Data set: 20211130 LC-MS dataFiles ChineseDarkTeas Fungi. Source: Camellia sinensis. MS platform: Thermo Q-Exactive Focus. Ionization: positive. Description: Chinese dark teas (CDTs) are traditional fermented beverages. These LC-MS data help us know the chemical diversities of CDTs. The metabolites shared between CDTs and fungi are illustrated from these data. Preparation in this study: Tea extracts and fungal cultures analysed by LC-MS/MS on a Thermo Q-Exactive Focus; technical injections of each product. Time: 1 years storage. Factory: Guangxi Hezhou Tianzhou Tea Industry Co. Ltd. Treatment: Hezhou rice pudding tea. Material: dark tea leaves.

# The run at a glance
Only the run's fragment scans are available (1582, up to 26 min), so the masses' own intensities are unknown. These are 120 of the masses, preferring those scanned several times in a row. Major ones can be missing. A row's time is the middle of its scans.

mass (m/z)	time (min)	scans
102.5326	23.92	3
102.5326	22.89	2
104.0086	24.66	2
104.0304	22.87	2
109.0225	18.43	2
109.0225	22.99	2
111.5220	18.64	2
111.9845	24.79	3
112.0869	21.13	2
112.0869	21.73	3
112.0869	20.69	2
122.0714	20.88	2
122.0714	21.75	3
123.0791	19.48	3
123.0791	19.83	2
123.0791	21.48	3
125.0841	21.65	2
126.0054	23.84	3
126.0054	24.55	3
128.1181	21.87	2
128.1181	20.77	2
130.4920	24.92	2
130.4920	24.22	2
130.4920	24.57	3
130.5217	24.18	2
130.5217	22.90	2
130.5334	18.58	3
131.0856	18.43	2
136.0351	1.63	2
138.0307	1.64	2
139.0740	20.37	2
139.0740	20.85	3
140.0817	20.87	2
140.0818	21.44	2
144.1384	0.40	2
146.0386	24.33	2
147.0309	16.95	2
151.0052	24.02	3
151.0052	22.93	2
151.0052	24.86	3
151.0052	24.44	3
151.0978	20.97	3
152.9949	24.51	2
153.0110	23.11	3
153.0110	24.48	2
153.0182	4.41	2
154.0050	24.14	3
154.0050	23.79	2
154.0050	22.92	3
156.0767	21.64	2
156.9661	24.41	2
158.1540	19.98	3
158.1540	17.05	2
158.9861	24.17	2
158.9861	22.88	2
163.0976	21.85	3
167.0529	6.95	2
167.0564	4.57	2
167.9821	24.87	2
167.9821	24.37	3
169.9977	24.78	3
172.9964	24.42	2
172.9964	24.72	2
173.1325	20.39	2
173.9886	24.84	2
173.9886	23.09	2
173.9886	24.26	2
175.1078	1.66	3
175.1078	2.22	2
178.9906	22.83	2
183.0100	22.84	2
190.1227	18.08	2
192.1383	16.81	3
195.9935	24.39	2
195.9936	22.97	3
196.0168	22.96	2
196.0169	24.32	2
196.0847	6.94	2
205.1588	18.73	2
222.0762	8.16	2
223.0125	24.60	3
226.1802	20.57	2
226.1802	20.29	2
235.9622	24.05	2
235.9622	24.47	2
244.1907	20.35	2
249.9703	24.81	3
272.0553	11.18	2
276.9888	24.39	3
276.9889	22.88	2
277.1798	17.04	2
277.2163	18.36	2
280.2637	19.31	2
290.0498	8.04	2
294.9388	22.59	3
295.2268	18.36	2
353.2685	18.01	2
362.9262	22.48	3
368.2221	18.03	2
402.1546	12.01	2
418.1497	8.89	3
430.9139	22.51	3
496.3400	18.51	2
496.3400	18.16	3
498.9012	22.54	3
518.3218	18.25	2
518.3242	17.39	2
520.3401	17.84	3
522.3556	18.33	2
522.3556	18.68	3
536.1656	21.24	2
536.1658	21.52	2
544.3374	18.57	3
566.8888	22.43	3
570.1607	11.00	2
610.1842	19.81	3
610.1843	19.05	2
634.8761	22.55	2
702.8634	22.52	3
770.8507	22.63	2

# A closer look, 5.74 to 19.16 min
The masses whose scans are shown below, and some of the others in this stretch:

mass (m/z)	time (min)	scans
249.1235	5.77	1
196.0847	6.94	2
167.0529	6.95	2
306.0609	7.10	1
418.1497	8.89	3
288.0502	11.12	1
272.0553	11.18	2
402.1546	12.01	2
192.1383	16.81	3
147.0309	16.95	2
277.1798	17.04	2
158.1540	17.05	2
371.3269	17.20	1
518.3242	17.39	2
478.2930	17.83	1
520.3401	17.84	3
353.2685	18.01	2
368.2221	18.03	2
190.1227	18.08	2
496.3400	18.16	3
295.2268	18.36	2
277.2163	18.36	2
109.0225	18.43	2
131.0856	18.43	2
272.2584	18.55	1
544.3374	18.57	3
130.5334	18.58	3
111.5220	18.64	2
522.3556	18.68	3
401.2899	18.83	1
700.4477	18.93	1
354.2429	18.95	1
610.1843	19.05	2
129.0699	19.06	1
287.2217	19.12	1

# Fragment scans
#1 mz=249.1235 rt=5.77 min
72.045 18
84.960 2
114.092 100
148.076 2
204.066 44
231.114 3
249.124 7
Ion formula probably C13H17N2O3+.
Assigned peaks: m/z 249.124 C13H17N2O3+ (precursor) | m/z 204.066 C11H10NO3+ (C2H7N lost) | m/z 114.092 C6H12NO+ | m/z 72.045 C3H6NO+

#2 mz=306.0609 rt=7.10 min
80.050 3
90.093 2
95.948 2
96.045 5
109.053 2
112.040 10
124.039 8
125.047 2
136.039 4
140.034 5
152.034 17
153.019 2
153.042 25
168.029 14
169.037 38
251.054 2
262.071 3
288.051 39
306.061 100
Ion C14H12NO7+; neutral C14H11NO7, RDBE 10; structure open.
Assigned peaks: m/z 306.061 C14H12NO7+ (precursor) | m/z 288.051 C14H10NO6+ (H2O lost) | m/z 262.071 C13H12NO5+ (CO2 lost) | m/z 169.037 C7H7NO4+• | m/z 168.029 C7H6NO4+ | m/z 153.042 C7H7NO3+• | m/z 153.019 C7H5O4+ | m/z 152.034 C7H6NO3+ | m/z 140.034 C6H6NO3+ | m/z 136.039 C7H6NO2+ | m/z 124.039 C6H6NO2+ | m/z 112.040 C5H6NO2+ | m/z 96.045 C5H6NO+ | m/z 80.050 C5H6N+

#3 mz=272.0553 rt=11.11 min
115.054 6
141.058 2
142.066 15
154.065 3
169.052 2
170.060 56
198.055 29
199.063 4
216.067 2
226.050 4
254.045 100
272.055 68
C14H10NO5+; most likely C14H9NO5 as [M+H]+. No structure assigned.
Assigned peaks: m/z 272.055 C14H10NO5+ (precursor) | m/z 254.045 C14H8NO4+ (H2O lost) | m/z 198.055 C12H8NO2+ (C2H2O3 lost) | m/z 170.060 C11H8NO+ | m/z 142.066 C10H8N+ | m/z 115.054 C9H7+
Ranked candidates for C14H9NO5 [M+H]+: 7-methyl-3,4-dioxo-10H-phenoxazine-1-carboxylic acid, Cc1ccc2[nH]c3c(C(=O)O)cc(=O)c(=O)c=3oc2c1 (5%) | 2-(2,3-dihydroxyphenyl)-1,3-benzoxazole-4-carboxylic acid, O=C(O)c1cccc2oc(-c3cccc(O)c3O)nc12 (5%) | Cc1cc(=O)oc2cc3[nH]cc(C(=O)O)c(=O)c3cc12 (4%) | something else (86%)

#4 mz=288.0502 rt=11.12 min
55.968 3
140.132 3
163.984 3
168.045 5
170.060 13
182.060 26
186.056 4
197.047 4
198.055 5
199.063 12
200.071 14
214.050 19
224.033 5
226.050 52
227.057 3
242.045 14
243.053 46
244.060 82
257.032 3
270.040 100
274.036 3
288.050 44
C14H10NO6+; most likely C14H9NO6 as [M+H]+. No structure assigned.
Assigned peaks: m/z 288.050 C14H10NO6+ (precursor) | m/z 270.040 C14H8NO5+ (H2O lost) | m/z 244.060 C13H10NO4+ (CO2 lost) | m/z 243.053 C13H9NO4+• | m/z 242.045 C13H8NO4+ (CH2O2 lost) | m/z 226.050 C13H8NO3+ (CH2O3 lost) | m/z 214.050 C12H8NO3+ (C2H2O3 lost) | m/z 200.071 C12H10NO2+ (C2O4 lost) | m/z 199.063 C12H9NO2+• | m/z 198.055 C12H8NO2+ (C2H2O4 lost) | m/z 182.060 C12H8NO+ | m/z 170.060 C11H8NO+ | m/z 168.045 C11H6NO+

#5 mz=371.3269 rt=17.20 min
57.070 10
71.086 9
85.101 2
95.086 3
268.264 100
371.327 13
Level 2: Myristamidopropyl betaine | C21H43N2O3 | [M]+ | C(CNC(=O)CCCCCCCCCCCCC)C[N+](C)(C)CC(=O)O Chain isomers are possible.
Assigned peaks: m/z 371.327 C21H43N2O3+ (precursor) | m/z 268.264 C17H34NO+ | m/z 95.086 C7H11+ | m/z 85.101 C6H13+ | m/z 71.086 C5H11+ | m/z 57.070 C4H9+

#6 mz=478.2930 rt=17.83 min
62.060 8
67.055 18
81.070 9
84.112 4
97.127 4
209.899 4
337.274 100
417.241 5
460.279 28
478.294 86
[M+H]+ of LPE 18:2, C23H44NO7P (rule-based lipid annotation).
Assigned peaks: m/z 478.294 C23H45NO7P+ (precursor) | m/z 417.241 C21H38O6P+ (C2H7NO lost) | m/z 337.274 C21H37O3+ | m/z 81.070 C6H9+ | m/z 67.055 C5H7+ | m/z 62.060 C2H8NO+

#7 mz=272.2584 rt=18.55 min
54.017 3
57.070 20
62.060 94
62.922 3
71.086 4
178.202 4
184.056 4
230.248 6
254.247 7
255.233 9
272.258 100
Level 3: NAE 14:0 | C16H33NO2 | [M+H]+.
Assigned peaks: m/z 272.258 C16H34NO2+ (precursor) | m/z 255.233 C16H31O2+ (NH3 lost) | m/z 254.247 C16H32NO+ (H2O lost) | m/z 230.248 C14H32NO+ (C2H2O lost) | m/z 71.086 C5H11+ | m/z 62.060 C2H8NO+ | m/z 57.070 C4H9+

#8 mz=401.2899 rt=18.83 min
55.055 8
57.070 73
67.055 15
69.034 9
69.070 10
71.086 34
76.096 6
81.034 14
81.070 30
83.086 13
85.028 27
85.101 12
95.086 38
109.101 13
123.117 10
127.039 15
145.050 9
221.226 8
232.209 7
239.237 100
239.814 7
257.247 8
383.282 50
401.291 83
Ion formula C22H41O6+; adduct and structure open.
Assigned peaks: m/z 401.291 C22H41O6+ (precursor) | m/z 257.247 C16H33O2+ | m/z 239.237 C16H31O+ | m/z 145.050 C6H9O4+ | m/z 127.039 C6H7O3+ | m/z 123.117 C9H15+ | m/z 109.101 C8H13+ | m/z 95.086 C7H11+ | m/z 85.101 C6H13+ | m/z 85.028 C4H5O2+ | m/z 83.086 C6H11+ | m/z 81.070 C6H9+ | m/z 81.034 C5H5O+ | m/z 71.086 C5H11+ | m/z 69.070 C5H9+ | m/z 69.034 C4H5O+ | m/z 67.055 C5H7+ | m/z 57.070 C4H9+ | m/z 55.055 C4H7+

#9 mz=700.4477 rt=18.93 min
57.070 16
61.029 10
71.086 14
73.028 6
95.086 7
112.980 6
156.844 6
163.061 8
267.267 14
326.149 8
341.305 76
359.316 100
Ion formula probably C33H66NO14+.
Assigned peaks: m/z 359.316 C21H43O4+ | m/z 341.305 C21H41O3+ | m/z 163.061 C6H11O5+ | m/z 95.086 C7H11+ | m/z 73.028 C3H5O2+ | m/z 71.086 C5H11+ | m/z 61.029 C2H5O2+ | m/z 57.070 C4H9+

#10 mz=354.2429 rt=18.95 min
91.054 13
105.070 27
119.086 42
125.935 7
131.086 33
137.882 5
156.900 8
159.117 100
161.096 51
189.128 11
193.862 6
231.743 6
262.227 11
C23H32NO2+; most likely C23H28O2 as [M+NH4]+. No structure assigned.
Assigned peaks: m/z 189.128 C13H17O+ | m/z 161.096 C11H13O+ | m/z 159.117 C12H15+ | m/z 131.086 C10H11+ | m/z 119.086 C9H11+ | m/z 105.070 C8H9+ | m/z 91.054 C7H7+

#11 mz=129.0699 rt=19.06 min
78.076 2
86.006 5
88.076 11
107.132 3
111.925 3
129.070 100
Ion formula probably C10H9+. This scan alone may not settle the call.

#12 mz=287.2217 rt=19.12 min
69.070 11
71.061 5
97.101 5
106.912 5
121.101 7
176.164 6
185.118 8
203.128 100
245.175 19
C16H31O4+; most likely C16H30O4 as [M+H]+. No structure assigned. Likely class: Fatty Acyls.
Assigned peaks: m/z 245.175 C13H25O4+ (C3H6 lost) | m/z 203.128 C10H19O4+ (C6H12 lost) | m/z 185.118 C10H17O3+ | m/z 121.101 C9H13+ | m/z 97.101 C7H13+ | m/z 69.070 C5H9+

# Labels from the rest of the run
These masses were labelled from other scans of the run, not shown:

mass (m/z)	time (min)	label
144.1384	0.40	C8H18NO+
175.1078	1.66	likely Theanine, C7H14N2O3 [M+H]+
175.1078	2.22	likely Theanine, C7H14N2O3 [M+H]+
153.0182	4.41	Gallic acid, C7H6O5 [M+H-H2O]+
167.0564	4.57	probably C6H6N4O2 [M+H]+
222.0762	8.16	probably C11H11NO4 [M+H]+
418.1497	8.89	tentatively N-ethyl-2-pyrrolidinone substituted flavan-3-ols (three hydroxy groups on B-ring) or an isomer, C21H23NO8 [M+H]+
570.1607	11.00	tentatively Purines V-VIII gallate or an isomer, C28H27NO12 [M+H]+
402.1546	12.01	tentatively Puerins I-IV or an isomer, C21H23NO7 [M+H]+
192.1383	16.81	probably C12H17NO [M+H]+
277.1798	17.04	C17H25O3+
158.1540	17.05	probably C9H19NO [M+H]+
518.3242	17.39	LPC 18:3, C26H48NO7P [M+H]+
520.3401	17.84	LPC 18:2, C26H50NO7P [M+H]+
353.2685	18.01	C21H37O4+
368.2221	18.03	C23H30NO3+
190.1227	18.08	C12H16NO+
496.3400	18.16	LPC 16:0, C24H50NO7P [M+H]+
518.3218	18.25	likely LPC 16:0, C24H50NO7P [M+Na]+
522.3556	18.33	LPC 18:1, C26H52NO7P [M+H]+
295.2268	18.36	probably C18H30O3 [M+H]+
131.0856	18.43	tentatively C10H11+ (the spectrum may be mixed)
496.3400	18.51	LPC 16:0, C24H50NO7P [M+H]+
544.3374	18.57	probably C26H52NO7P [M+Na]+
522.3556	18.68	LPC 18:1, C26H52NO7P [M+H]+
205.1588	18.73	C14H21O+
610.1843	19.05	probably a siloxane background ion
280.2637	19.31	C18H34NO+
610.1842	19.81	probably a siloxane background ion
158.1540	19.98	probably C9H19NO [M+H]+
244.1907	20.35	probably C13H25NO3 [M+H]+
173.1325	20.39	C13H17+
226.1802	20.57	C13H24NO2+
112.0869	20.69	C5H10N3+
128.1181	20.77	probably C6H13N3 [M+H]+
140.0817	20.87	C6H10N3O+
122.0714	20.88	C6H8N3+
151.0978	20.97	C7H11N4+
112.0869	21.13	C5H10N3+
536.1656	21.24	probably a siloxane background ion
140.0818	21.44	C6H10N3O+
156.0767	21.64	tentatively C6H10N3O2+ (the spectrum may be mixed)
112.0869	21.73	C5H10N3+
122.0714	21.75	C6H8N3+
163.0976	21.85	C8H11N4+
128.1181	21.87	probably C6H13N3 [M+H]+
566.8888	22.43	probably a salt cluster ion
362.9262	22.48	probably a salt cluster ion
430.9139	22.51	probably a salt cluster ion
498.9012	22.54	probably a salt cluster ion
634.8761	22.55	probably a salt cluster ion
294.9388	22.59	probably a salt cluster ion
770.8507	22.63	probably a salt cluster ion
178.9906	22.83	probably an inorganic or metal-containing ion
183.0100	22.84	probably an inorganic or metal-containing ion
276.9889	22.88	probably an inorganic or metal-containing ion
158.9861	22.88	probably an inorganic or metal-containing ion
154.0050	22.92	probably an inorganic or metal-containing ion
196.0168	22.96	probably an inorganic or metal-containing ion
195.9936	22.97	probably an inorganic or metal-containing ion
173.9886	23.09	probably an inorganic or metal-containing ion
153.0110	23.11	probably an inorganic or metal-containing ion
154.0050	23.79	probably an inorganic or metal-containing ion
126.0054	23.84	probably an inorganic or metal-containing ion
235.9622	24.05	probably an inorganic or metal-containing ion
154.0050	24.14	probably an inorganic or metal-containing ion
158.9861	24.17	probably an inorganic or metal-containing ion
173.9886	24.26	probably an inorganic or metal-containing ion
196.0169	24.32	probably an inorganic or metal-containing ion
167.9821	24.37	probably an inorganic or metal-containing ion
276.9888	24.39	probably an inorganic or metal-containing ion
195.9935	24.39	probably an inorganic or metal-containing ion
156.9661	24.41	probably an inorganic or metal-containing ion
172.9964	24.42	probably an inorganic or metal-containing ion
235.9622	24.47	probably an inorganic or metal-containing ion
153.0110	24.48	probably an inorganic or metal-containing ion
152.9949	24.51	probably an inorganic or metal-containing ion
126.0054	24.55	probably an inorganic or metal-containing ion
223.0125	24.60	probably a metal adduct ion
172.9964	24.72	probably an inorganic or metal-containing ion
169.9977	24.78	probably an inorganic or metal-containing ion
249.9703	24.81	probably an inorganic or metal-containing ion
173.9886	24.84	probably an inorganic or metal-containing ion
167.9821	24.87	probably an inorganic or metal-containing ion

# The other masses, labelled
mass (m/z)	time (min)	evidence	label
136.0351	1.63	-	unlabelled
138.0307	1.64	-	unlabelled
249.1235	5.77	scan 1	tentatively C13H17N2O3+
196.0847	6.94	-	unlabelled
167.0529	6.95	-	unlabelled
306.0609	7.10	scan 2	C14H12NO7+
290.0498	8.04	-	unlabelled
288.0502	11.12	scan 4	probably C14H9NO6 [M+H]+
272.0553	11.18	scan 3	probably C14H9NO5 [M+H]+
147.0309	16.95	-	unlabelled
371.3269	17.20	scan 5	putatively Myristamidopropyl betaine or an isomer, C21H43N2O3 [M]+, usually a lab contaminant
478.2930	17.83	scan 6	LPE 18:2, C23H44NO7P [M+H]+
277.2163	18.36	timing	probably [M+H-H2O]+ of the molecule that gives 295.2268 (C18H30O3)
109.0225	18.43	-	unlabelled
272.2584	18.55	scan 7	NAE 14:0, C16H33NO2 [M+H]+
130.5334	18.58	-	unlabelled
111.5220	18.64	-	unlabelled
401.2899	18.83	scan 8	C22H41O6+
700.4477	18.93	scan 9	tentatively C33H66NO14+
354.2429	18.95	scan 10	probably C23H28O2 [M+NH4]+
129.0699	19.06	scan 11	tentatively C10H9+
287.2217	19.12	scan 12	probably C16H30O4 [M+H]+
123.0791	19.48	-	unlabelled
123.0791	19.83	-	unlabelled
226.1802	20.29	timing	probably [M+H-H2O]+ of the molecule that gives 244.1907 (C13H25NO3)
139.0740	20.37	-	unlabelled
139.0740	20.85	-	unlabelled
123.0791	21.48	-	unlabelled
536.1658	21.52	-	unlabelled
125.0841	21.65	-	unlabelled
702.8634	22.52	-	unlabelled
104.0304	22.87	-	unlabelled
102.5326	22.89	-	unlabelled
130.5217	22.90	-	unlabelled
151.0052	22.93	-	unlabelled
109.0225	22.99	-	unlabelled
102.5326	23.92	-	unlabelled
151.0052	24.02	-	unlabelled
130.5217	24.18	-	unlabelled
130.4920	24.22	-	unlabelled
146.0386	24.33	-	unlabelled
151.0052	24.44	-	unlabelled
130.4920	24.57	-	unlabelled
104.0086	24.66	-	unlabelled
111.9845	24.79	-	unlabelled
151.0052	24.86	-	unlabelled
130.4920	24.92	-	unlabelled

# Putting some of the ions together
- At 18.36 min, 2 masses probably come from one molecule, C18H30O3: 295.2268 [M+H]+ and 277.2163 [M+H-H2O]+.
- At 20.35 min, 2 masses probably come from one molecule, C13H25NO3: 244.1907 [M+H]+ and 226.1802 [M+H-H2O]+.